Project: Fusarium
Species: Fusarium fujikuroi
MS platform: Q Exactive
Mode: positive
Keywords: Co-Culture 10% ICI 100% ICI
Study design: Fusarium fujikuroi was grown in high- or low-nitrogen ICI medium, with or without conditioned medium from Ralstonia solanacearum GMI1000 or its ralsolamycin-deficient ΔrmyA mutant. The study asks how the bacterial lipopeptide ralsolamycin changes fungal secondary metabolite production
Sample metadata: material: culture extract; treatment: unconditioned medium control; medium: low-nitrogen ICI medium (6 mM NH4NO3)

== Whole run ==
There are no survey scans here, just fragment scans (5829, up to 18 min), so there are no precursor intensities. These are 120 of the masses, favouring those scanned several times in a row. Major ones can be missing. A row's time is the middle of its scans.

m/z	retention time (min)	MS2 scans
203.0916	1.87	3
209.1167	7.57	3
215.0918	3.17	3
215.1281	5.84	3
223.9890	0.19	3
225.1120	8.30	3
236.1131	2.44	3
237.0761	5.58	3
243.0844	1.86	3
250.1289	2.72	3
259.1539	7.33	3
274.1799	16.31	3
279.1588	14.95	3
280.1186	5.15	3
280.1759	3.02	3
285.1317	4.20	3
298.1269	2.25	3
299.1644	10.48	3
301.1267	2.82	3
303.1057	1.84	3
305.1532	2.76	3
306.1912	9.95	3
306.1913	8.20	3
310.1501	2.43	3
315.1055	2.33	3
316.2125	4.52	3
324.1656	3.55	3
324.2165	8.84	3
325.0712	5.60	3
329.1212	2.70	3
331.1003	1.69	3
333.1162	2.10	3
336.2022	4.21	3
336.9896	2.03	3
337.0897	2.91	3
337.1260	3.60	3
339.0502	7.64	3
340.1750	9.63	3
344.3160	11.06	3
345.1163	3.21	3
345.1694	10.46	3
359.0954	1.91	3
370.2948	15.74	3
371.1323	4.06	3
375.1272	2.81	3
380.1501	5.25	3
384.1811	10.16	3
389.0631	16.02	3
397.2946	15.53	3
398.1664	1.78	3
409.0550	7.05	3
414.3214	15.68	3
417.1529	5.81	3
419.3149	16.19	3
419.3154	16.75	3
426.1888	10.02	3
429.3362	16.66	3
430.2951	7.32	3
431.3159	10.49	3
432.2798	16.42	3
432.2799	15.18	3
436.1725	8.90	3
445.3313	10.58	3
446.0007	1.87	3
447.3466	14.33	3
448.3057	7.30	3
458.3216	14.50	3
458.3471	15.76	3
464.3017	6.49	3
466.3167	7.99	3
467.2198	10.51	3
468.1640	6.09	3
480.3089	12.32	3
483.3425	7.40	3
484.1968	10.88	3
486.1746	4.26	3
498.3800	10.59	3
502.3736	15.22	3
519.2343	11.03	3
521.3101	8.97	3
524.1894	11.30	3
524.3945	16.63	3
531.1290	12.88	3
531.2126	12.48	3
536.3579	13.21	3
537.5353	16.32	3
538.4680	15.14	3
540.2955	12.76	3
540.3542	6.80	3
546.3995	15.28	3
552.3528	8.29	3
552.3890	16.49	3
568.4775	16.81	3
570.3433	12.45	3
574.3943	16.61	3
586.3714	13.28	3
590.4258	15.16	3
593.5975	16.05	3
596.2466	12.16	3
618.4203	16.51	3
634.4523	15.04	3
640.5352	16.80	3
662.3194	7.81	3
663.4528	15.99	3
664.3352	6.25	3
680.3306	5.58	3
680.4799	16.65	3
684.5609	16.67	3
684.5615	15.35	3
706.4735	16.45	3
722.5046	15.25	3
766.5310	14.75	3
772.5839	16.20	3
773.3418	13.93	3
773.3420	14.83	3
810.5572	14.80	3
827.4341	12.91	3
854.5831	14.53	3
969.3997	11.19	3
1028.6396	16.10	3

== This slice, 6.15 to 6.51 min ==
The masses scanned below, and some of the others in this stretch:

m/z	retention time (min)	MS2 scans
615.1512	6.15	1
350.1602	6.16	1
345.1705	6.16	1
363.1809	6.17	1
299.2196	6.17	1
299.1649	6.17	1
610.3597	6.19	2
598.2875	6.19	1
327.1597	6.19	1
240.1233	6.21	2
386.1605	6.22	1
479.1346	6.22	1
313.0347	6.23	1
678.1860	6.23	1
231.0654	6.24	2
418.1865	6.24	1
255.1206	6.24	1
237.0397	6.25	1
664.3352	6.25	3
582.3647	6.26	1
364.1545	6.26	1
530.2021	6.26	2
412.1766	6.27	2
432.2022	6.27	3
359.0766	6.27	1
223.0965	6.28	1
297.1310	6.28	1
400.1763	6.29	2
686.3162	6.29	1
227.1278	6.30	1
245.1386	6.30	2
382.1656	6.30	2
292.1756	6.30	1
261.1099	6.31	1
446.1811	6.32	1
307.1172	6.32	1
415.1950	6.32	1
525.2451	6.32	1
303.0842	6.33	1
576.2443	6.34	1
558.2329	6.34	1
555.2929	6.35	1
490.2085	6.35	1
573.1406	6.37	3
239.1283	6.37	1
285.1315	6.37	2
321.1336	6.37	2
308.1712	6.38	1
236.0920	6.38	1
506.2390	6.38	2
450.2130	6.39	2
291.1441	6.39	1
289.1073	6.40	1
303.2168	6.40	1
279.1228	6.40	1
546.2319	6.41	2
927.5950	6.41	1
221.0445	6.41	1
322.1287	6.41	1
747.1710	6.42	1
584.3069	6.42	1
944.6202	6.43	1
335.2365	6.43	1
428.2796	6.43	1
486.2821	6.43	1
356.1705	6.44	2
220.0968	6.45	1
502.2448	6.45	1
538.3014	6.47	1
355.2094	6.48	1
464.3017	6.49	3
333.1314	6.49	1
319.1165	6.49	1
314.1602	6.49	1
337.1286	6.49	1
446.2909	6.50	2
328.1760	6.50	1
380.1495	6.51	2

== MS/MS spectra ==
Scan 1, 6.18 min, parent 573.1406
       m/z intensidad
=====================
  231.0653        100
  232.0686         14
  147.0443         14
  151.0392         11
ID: Formula candidates: C19H29N2O18+ 0.30.

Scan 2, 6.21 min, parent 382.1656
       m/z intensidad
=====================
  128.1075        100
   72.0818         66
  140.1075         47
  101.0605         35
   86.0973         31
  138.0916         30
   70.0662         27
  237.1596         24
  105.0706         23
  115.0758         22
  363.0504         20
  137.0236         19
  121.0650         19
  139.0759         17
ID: Precursor ion composition C22H24NO5+; no structure assigned.
Annotated peaks: m/z 70.0662 C4H8N+; m/z 72.0818 C4H10N+; m/z 86.0973 C5H12N+; m/z 101.0605 C5H9O2+; m/z 105.0706 C8H9+; m/z 115.0758 C6H11O2+; m/z 121.0650 C8H9O+; m/z 128.1075 C7H14NO+; m/z 137.0236 C7H5O3+; m/z 138.0916 C8H12NO+; m/z 139.0759 C8H11O2+; m/z 140.1075 C8H14NO+

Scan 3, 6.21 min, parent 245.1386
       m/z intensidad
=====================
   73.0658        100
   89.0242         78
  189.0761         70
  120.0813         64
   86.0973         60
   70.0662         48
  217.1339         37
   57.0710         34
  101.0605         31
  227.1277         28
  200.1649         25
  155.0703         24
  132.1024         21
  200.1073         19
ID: Neutral losses: C4H8 to 189.0761. By mass alone: 120.0813 C8H10N+, 101.0605 C5H9O2+, 89.0242 C3H5O3+, 86.0973 C5H12N+, 73.0658 C4H9O+, 70.0662 C4H8N+. Possible markers: 120.0813 (phenylalanine immonium), 86.0973 (leucine or isoleucine immonium), 70.0662 (proline immonium).

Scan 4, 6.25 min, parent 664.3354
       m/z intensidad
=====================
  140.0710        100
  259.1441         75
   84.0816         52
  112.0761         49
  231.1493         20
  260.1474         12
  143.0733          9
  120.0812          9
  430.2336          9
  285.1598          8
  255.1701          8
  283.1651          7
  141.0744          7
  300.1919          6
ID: By mass alone: 140.0710 C7H10NO2+, 120.0812 C8H10N+, 112.0761 C6H10NO+, 84.0816 C5H10N+. Possible markers: 84.0816 (lysine or pipecolate immonium).

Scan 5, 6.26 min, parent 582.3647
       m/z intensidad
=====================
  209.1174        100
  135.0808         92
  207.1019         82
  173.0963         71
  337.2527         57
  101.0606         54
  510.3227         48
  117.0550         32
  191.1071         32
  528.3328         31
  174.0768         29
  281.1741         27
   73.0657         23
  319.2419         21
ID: By mass alone: 135.0808 C9H11O+, 117.0550 C5H9O3+, 101.0606 C5H9O2+, 73.0657 C4H9O+.

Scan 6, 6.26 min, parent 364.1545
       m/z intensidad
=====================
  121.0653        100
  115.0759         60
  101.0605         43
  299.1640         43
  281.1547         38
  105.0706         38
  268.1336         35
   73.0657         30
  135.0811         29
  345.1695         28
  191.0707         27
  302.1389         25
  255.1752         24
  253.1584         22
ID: Precursor ion composition C22H22NO4+; no structure assigned.
Annotated peaks: m/z 73.0657 C4H9O+; m/z 101.0605 C5H9O2+; m/z 105.0706 C8H9+; m/z 115.0759 C6H11O2+; m/z 121.0653 C8H9O+; m/z 135.0811 C9H11O+; m/z 191.0707 C11H11O3+; m/z 268.1336 C17H18NO2+ loss of C5H4O2; m/z 281.1547 C19H21O2+ loss of C3HNO2

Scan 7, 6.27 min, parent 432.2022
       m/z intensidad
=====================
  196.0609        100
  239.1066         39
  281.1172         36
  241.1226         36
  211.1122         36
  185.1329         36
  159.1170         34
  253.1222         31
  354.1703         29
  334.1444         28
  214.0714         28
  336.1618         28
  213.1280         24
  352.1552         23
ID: Likely calcium adduct ion: CaC17H34N3O7+. Confidence 0.66.

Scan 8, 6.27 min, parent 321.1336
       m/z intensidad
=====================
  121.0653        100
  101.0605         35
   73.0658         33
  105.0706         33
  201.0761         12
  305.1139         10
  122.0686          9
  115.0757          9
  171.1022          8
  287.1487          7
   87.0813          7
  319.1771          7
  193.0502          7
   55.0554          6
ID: Formula candidates: C17H21O6+ 0.63. The first would be C17H20O6 as [M+H]+. Assuming C17H21O6+: fragments: 201.0761 C9H13O5+, 193.0502 C10H9O4+, 171.1022 C9H15O3+, 121.0653 C8H9O+, 115.0757 C6H11O2+, 105.0706 C8H9+, 101.0605 C5H9O2+, 87.0813 C5H11O+, 73.0658 C4H9O+, 55.0554 C4H7+.

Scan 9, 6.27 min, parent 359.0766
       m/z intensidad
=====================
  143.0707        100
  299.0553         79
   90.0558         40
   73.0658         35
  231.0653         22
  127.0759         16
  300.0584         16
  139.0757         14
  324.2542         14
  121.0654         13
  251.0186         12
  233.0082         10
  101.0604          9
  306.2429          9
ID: By mass alone: 143.0707 C7H11O3+, 127.0759 C7H11O2+, 121.0654 C8H9O+, 101.0604 C5H9O2+, 90.0558 C3H8NO2+, 73.0658 C4H9O+.

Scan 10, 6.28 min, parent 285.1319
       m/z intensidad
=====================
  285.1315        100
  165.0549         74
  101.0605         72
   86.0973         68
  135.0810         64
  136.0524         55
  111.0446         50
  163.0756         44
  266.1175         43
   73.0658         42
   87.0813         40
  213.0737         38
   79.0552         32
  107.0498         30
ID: By mass alone: 135.0810 C9H11O+, 111.0446 C6H7O2+, 107.0498 C7H7O+, 101.0605 C5H9O2+, 87.0813 C5H11O+, 86.0973 C5H12N+, 79.0552 C6H7+, 73.0658 C4H9O+. Possible markers: 86.0973 (leucine or isoleucine immonium).

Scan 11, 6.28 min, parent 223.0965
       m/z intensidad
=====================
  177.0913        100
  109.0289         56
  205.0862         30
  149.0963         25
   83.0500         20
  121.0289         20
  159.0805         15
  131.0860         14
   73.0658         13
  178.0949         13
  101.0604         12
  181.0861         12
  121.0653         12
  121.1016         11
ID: Composition C12H15O4+; not identified further. Confidence 1.00.
Annotated peaks: m/z 73.0658 C4H9O+; m/z 83.0500 C5H7O+; m/z 101.0604 C5H9O2+; m/z 109.0289 C6H5O2+; m/z 121.0289 C7H5O2+; m/z 121.0653 C8H9O+; m/z 121.1016 C9H13+; m/z 131.0860 C10H11+ loss of C2H4O4; m/z 149.0963 C10H13O+ loss of C2H2O3; m/z 159.0805 C11H11O+ loss of CH2O2 + H2O; m/z 177.0913 C11H13O2+ loss of CH2O2; m/z 181.0861 C10H13O3+ loss of C2H2O; m/z 205.0862 C12H13O3+ loss of H2O

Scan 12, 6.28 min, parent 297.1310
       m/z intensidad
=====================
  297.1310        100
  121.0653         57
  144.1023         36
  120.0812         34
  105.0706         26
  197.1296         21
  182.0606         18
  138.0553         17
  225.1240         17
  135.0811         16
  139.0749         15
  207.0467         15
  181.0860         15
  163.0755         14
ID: By mass alone: 144.1023 C7H14NO2+, 138.0553 C7H8NO2+, 135.0811 C9H11O+, 121.0653 C8H9O+, 120.0812 C8H10N+, 105.0706 C8H9+. Possible markers: 120.0812 (phenylalanine immonium).

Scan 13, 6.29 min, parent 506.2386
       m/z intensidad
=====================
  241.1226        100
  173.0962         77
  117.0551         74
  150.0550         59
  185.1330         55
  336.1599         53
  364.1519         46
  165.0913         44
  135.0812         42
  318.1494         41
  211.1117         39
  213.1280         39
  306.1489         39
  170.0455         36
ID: By mass alone: 135.0812 C9H11O+, 117.0551 C5H9O3+.

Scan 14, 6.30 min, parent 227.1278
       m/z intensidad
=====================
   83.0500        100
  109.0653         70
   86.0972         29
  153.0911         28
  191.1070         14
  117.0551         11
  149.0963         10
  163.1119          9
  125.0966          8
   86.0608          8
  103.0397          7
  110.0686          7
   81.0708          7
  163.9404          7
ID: Formula C12H18O4 ([M+H]+), rings plus double bonds: 4. No structure assigned.
Annotated peaks: m/z 81.0708 C6H9+; m/z 83.0500 C5H7O+; m/z 103.0397 C4H7O3+; m/z 109.0653 C7H9O+; m/z 117.0551 C5H9O3+; m/z 125.0966 C8H13O+; m/z 149.0963 C10H13O+ loss of C2H6O3; m/z 153.0911 C9H13O2+ loss of C3H6O2; m/z 163.1119 C11H15O+ loss of CH2O2 + H2O; m/z 191.1070 C12H15O2+ loss of 2 H2O

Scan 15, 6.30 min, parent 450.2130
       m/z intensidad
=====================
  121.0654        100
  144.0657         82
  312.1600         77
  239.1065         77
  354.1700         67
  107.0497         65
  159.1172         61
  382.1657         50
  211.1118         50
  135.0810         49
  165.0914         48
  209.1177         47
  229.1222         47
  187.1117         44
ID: Formula candidates: C23H32NO8+ 0.66. Assuming C23H32NO8+: fragments: 382.1657 C22H24NO5+, 354.1700 C21H24NO4+, 312.1600 C19H22NO3+, 239.1065 C16H15O2+, 229.1222 C15H17O2+, 211.1118 C15H15O+, 209.1177 C12H17O3+, 187.1117 C13H15O+, 165.0914 C10H13O2+, 159.1172 C12H15+, 135.0810 C9H11O+, 121.0654 C8H9O+, 107.0497 C7H7O+.

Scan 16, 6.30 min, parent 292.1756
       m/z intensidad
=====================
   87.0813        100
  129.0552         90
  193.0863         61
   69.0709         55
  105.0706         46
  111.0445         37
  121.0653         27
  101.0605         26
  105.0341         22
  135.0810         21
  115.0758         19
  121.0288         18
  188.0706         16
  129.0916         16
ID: Best ion formula, uncertain: C13H26NO6+. Confidence 0.60.
Annotated peaks: m/z 69.0709 C5H9+; m/z 87.0813 C5H11O+; m/z 101.0605 C5H9O2+; m/z 105.0341 C7H5O+; m/z 105.0706 C8H9+; m/z 111.0445 C6H7O2+; m/z 115.0758 C6H11O2+; m/z 121.0288 C7H5O2+; m/z 121.0653 C8H9O+; m/z 129.0552 C6H9O3+; m/z 129.0916 C7H13O2+; m/z 135.0810 C9H11O+; m/z 193.0863 C11H13O3+

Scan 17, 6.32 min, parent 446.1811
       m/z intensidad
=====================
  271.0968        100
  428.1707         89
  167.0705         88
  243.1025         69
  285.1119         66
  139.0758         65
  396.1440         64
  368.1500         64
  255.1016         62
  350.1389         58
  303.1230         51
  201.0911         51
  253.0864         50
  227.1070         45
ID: Best ion formula, uncertain: C23H28NO8+. Confidence 0.79.
Annotated peaks: m/z 139.0758 C8H11O2+; m/z 167.0705 C9H11O3+; m/z 201.0911 C13H13O2+; m/z 227.1070 C15H15O2+; m/z 243.1025 C15H15O3+; m/z 253.0864 C16H13O3+; m/z 255.1016 C16H15O3+; m/z 271.0968 C16H15O4+; m/z 285.1119 C17H17O4+; m/z 303.1230 C17H19O5+; m/z 350.1389 C21H20NO4+; m/z 368.1500 C21H22NO5+ loss of C2H6O3; m/z 396.1440 C22H22NO6+; m/z 428.1707 C23H26NO7+ loss of H2O

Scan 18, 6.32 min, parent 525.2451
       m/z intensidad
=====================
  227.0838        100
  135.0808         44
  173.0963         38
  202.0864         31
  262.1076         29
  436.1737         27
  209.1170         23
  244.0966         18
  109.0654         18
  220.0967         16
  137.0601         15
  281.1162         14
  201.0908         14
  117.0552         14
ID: Best ion formula, uncertain: C28H38NaO8+. Confidence 0.58.
Annotated peaks: m/z 109.0654 C7H9O+; m/z 117.0552 C5H9O3+; m/z 135.0808 C9H11O+; m/z 137.0601 C8H9O2+; m/z 173.0963 C12H13O+; m/z 201.0908 C13H13O2+; m/z 209.1170 C12H17O3+; m/z 281.1162 C16H18NaO3+

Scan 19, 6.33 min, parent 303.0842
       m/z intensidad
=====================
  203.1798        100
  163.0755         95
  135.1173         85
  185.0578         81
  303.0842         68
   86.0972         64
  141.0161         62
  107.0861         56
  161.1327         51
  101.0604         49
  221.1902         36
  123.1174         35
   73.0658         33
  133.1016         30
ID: By mass alone: 135.1173 C10H15+, 133.1016 C10H13+, 107.0861 C8H11+, 101.0604 C5H9O2+, 86.0972 C5H12N+, 73.0658 C4H9O+. Possible markers: 86.0972 (leucine or isoleucine immonium).

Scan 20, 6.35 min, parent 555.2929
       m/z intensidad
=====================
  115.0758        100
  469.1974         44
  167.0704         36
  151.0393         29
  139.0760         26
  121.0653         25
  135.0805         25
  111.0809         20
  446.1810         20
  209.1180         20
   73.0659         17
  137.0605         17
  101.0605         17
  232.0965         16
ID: By mass alone: 137.0605 C8H9O2+, 121.0653 C8H9O+, 115.0758 C6H11O2+, 111.0809 C7H11O+, 101.0605 C5H9O2+.

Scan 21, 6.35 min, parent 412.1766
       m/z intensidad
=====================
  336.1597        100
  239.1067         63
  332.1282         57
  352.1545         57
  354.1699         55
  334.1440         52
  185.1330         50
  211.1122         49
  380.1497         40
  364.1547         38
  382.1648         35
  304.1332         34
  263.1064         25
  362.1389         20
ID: Likely metal adduct ion. Confidence 0.59.

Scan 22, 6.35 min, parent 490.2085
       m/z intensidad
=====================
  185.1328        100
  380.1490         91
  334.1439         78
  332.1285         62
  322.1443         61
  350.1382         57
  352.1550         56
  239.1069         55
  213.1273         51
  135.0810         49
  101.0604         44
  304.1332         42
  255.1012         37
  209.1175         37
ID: Likely calcium adduct ion: CaC16H39N4O8Cl+. Confidence 0.59.

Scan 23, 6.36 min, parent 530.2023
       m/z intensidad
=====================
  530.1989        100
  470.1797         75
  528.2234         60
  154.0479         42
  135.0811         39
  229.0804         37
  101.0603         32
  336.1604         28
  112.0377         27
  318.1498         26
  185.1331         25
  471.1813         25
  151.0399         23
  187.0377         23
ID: By mass alone: 135.0811 C9H11O+, 101.0603 C5H9O2+.

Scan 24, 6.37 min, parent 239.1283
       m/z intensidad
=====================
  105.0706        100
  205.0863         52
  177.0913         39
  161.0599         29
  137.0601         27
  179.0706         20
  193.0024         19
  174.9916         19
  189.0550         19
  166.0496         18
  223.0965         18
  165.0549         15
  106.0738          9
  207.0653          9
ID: Best ion formula, uncertain: C13H19O4+. Confidence 0.60.
Annotated peaks: m/z 105.0706 C8H9+; m/z 137.0601 C8H9O2+; m/z 161.0599 C10H9O2+; m/z 165.0549 C9H9O3+ loss of C4H10O; m/z 177.0913 C11H13O2+ loss of C2H6O2; m/z 179.0706 C10H11O3+ loss of C3H8O; m/z 205.0863 C12H13O3+; m/z 223.0965 C12H15O4+ loss of CH4

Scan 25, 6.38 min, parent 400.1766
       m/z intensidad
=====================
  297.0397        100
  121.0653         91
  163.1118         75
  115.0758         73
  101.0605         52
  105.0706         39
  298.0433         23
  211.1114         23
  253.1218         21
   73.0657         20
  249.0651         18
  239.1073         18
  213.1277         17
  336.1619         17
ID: Formula candidates: C22H26NO6+ 0.42. Neutral losses: CH2O2 + H2O to 336.1619. By mass alone: 121.0653 C8H9O+, 115.0758 C6H11O2+, 105.0706 C8H9+, 101.0605 C5H9O2+, 73.0657 C4H9O+.

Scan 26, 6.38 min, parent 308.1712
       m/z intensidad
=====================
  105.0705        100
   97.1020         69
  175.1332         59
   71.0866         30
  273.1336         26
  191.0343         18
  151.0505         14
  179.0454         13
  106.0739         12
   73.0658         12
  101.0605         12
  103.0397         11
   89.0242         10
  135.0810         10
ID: Formula candidates: C13H26NO7+ 0.13. By mass alone: 105.0705 C8H9+, 103.0397 C4H7O3+, 101.0605 C5H9O2+, 97.1020 C7H13+, 89.0242 C3H5O3+, 73.0658 C4H9O+, 71.0866 C5H11+.

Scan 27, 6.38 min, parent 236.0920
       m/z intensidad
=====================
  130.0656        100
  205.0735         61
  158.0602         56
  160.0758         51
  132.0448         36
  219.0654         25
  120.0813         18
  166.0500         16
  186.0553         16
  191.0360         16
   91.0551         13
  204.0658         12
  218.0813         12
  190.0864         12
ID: Ion C12H14NO4+, likely [M+H]+ of C12H13NO4; structure open. Confidence 0.99.
Annotated peaks: m/z 91.0551 C7H7+; m/z 120.0813 C8H10N+; m/z 130.0656 C9H8N+; m/z 132.0448 C8H6NO+; m/z 158.0602 C10H8NO+ loss of C2H6O3; m/z 160.0758 C10H10NO+ loss of C2H4O3; m/z 166.0500 C8H8NO3+ loss of C4H6O; m/z 186.0553 C11H8NO2+; m/z 190.0864 C11H12NO2+ loss of CH2O2; m/z 204.0658 C11H10NO3+ loss of CH4O; m/z 205.0735 C11H11NO3+•; m/z 218.0813 C12H12NO3+ loss of H2O; m/z 219.0654 C12H11O4+ loss of NH3

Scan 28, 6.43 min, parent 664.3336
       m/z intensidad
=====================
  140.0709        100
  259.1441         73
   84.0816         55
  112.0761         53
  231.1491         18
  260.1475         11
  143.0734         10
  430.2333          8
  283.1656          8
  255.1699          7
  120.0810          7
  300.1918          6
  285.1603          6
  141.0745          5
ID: By mass alone: 140.0709 C7H10NO2+, 120.0810 C8H10N+, 112.0761 C6H10NO+, 84.0816 C5H10N+. Possible markers: 84.0816 (lysine or pipecolate immonium).

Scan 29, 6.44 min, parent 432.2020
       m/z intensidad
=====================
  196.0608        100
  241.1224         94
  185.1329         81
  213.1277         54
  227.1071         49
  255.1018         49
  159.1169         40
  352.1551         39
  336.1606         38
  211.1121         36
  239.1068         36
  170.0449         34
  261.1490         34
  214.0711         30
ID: Likely calcium adduct ion: CaC17H34N3O7+. Confidence 0.66.

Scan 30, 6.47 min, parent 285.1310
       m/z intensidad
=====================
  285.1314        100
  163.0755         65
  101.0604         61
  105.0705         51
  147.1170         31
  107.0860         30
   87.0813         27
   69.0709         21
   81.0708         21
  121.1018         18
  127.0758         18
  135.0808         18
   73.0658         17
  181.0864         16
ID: By mass alone: 147.1170 C11H15+, 135.0808 C9H11O+, 127.0758 C7H11O2+, 121.1018 C9H13+, 107.0860 C8H11+, 105.0705 C8H9+, 101.0604 C5H9O2+, 87.0813 C5H11O+, 81.0708 C6H9+, 73.0658 C4H9O+, 69.0709 C5H9+.

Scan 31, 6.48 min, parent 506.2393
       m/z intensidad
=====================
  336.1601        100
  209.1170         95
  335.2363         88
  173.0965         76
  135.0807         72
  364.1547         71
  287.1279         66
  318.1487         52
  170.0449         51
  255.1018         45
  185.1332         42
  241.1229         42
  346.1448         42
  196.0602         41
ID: No confident match or formula.

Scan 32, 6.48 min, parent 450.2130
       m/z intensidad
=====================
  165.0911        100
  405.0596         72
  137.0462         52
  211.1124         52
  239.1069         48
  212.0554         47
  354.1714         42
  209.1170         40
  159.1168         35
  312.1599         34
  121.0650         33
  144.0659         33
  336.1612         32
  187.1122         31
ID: By mass alone: 159.1168 C12H15+, 144.0659 C6H10NO3+, 137.0462 C5H5N4O+.

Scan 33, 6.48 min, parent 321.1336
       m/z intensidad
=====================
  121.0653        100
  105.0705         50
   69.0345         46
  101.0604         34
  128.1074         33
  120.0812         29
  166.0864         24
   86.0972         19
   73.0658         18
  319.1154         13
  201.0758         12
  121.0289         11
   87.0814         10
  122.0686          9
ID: By mass alone: 128.1074 C7H14NO+, 121.0653 C8H9O+, 120.0812 C8H10N+, 105.0705 C8H9+, 101.0604 C5H9O2+, 87.0814 C5H11O+, 86.0972 C5H12N+, 73.0658 C4H9O+. Possible markers: 120.0812 (phenylalanine immonium), 86.0972 (leucine or isoleucine immonium).

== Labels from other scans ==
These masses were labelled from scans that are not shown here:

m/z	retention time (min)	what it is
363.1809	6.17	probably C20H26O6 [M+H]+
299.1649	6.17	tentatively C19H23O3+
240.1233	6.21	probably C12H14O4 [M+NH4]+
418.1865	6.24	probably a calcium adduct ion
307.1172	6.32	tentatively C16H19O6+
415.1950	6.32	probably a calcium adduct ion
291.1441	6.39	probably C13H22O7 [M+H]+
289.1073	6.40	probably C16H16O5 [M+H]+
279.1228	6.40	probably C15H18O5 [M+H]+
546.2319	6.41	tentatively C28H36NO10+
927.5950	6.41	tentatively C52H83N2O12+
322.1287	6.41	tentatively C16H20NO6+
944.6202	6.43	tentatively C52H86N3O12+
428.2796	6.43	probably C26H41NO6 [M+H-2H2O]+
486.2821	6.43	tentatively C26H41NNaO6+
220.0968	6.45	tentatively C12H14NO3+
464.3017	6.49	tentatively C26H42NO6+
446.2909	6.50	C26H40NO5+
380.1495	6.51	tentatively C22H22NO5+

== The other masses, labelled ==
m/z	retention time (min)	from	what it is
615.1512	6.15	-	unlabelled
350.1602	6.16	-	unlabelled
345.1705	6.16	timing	probably [M+H-H2O]+ of the molecule that gives 363.1809 (C20H26O6)
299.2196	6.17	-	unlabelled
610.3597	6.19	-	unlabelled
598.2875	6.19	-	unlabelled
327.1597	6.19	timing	probably [M+H-2H2O]+ of the molecule that gives 363.1809 (C20H26O6)
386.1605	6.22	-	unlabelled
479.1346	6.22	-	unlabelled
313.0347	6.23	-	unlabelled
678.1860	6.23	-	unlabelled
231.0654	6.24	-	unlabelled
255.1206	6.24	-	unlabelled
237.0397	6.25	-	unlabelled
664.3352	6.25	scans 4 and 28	unlabelled
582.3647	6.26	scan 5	unlabelled
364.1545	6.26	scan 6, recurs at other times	C22H22NO4+ (perhaps background, or a peak's tail)
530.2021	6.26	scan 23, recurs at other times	unlabelled (perhaps background, or a peak's tail)
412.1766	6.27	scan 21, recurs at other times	probably a metal adduct ion (perhaps background, or a peak's tail)
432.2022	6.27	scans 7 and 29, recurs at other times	probably a calcium adduct ion (perhaps background, or a peak's tail)
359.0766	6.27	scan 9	unlabelled
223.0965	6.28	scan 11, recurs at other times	C12H15O4+ (perhaps background, or a peak's tail)
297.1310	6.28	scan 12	unlabelled
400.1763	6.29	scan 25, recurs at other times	unlabelled (perhaps background, or a peak's tail)
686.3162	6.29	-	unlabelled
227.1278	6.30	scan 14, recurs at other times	probably C12H18O4 [M+H]+ (perhaps background, or a peak's tail)
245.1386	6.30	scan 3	unlabelled
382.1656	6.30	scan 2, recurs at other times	C22H24NO5+ (perhaps background, or a peak's tail)
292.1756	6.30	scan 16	tentatively C13H26NO6+
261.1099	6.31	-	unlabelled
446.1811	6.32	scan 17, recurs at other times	tentatively C23H28NO8+ (perhaps background, or a peak's tail)
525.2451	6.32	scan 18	tentatively C28H38NaO8+
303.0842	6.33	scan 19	unlabelled
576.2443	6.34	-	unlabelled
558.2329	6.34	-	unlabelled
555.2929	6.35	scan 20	unlabelled
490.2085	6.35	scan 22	probably a calcium adduct ion
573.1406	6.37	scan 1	unlabelled
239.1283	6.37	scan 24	tentatively C13H19O4+
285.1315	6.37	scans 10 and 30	unlabelled
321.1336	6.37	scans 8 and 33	unlabelled
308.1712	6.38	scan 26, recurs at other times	unlabelled (perhaps background, or a peak's tail)
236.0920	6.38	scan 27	probably C12H13NO4 [M+H]+
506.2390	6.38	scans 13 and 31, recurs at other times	unlabelled (perhaps background, or a peak's tail)
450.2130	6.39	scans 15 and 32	unlabelled
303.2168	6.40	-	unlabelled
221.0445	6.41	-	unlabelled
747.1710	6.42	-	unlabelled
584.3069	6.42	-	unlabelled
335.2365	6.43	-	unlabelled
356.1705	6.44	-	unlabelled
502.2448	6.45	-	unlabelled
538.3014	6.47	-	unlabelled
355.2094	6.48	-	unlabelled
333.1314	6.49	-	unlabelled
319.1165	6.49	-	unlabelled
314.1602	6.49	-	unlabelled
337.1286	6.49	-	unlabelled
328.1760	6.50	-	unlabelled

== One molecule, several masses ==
- At 6.17 min, 3 masses probably come from one molecule, C20H26O6: 363.1809 [M+H]+, 345.1705 [M+H-H2O]+ and 327.1597 [M+H-2H2O]+.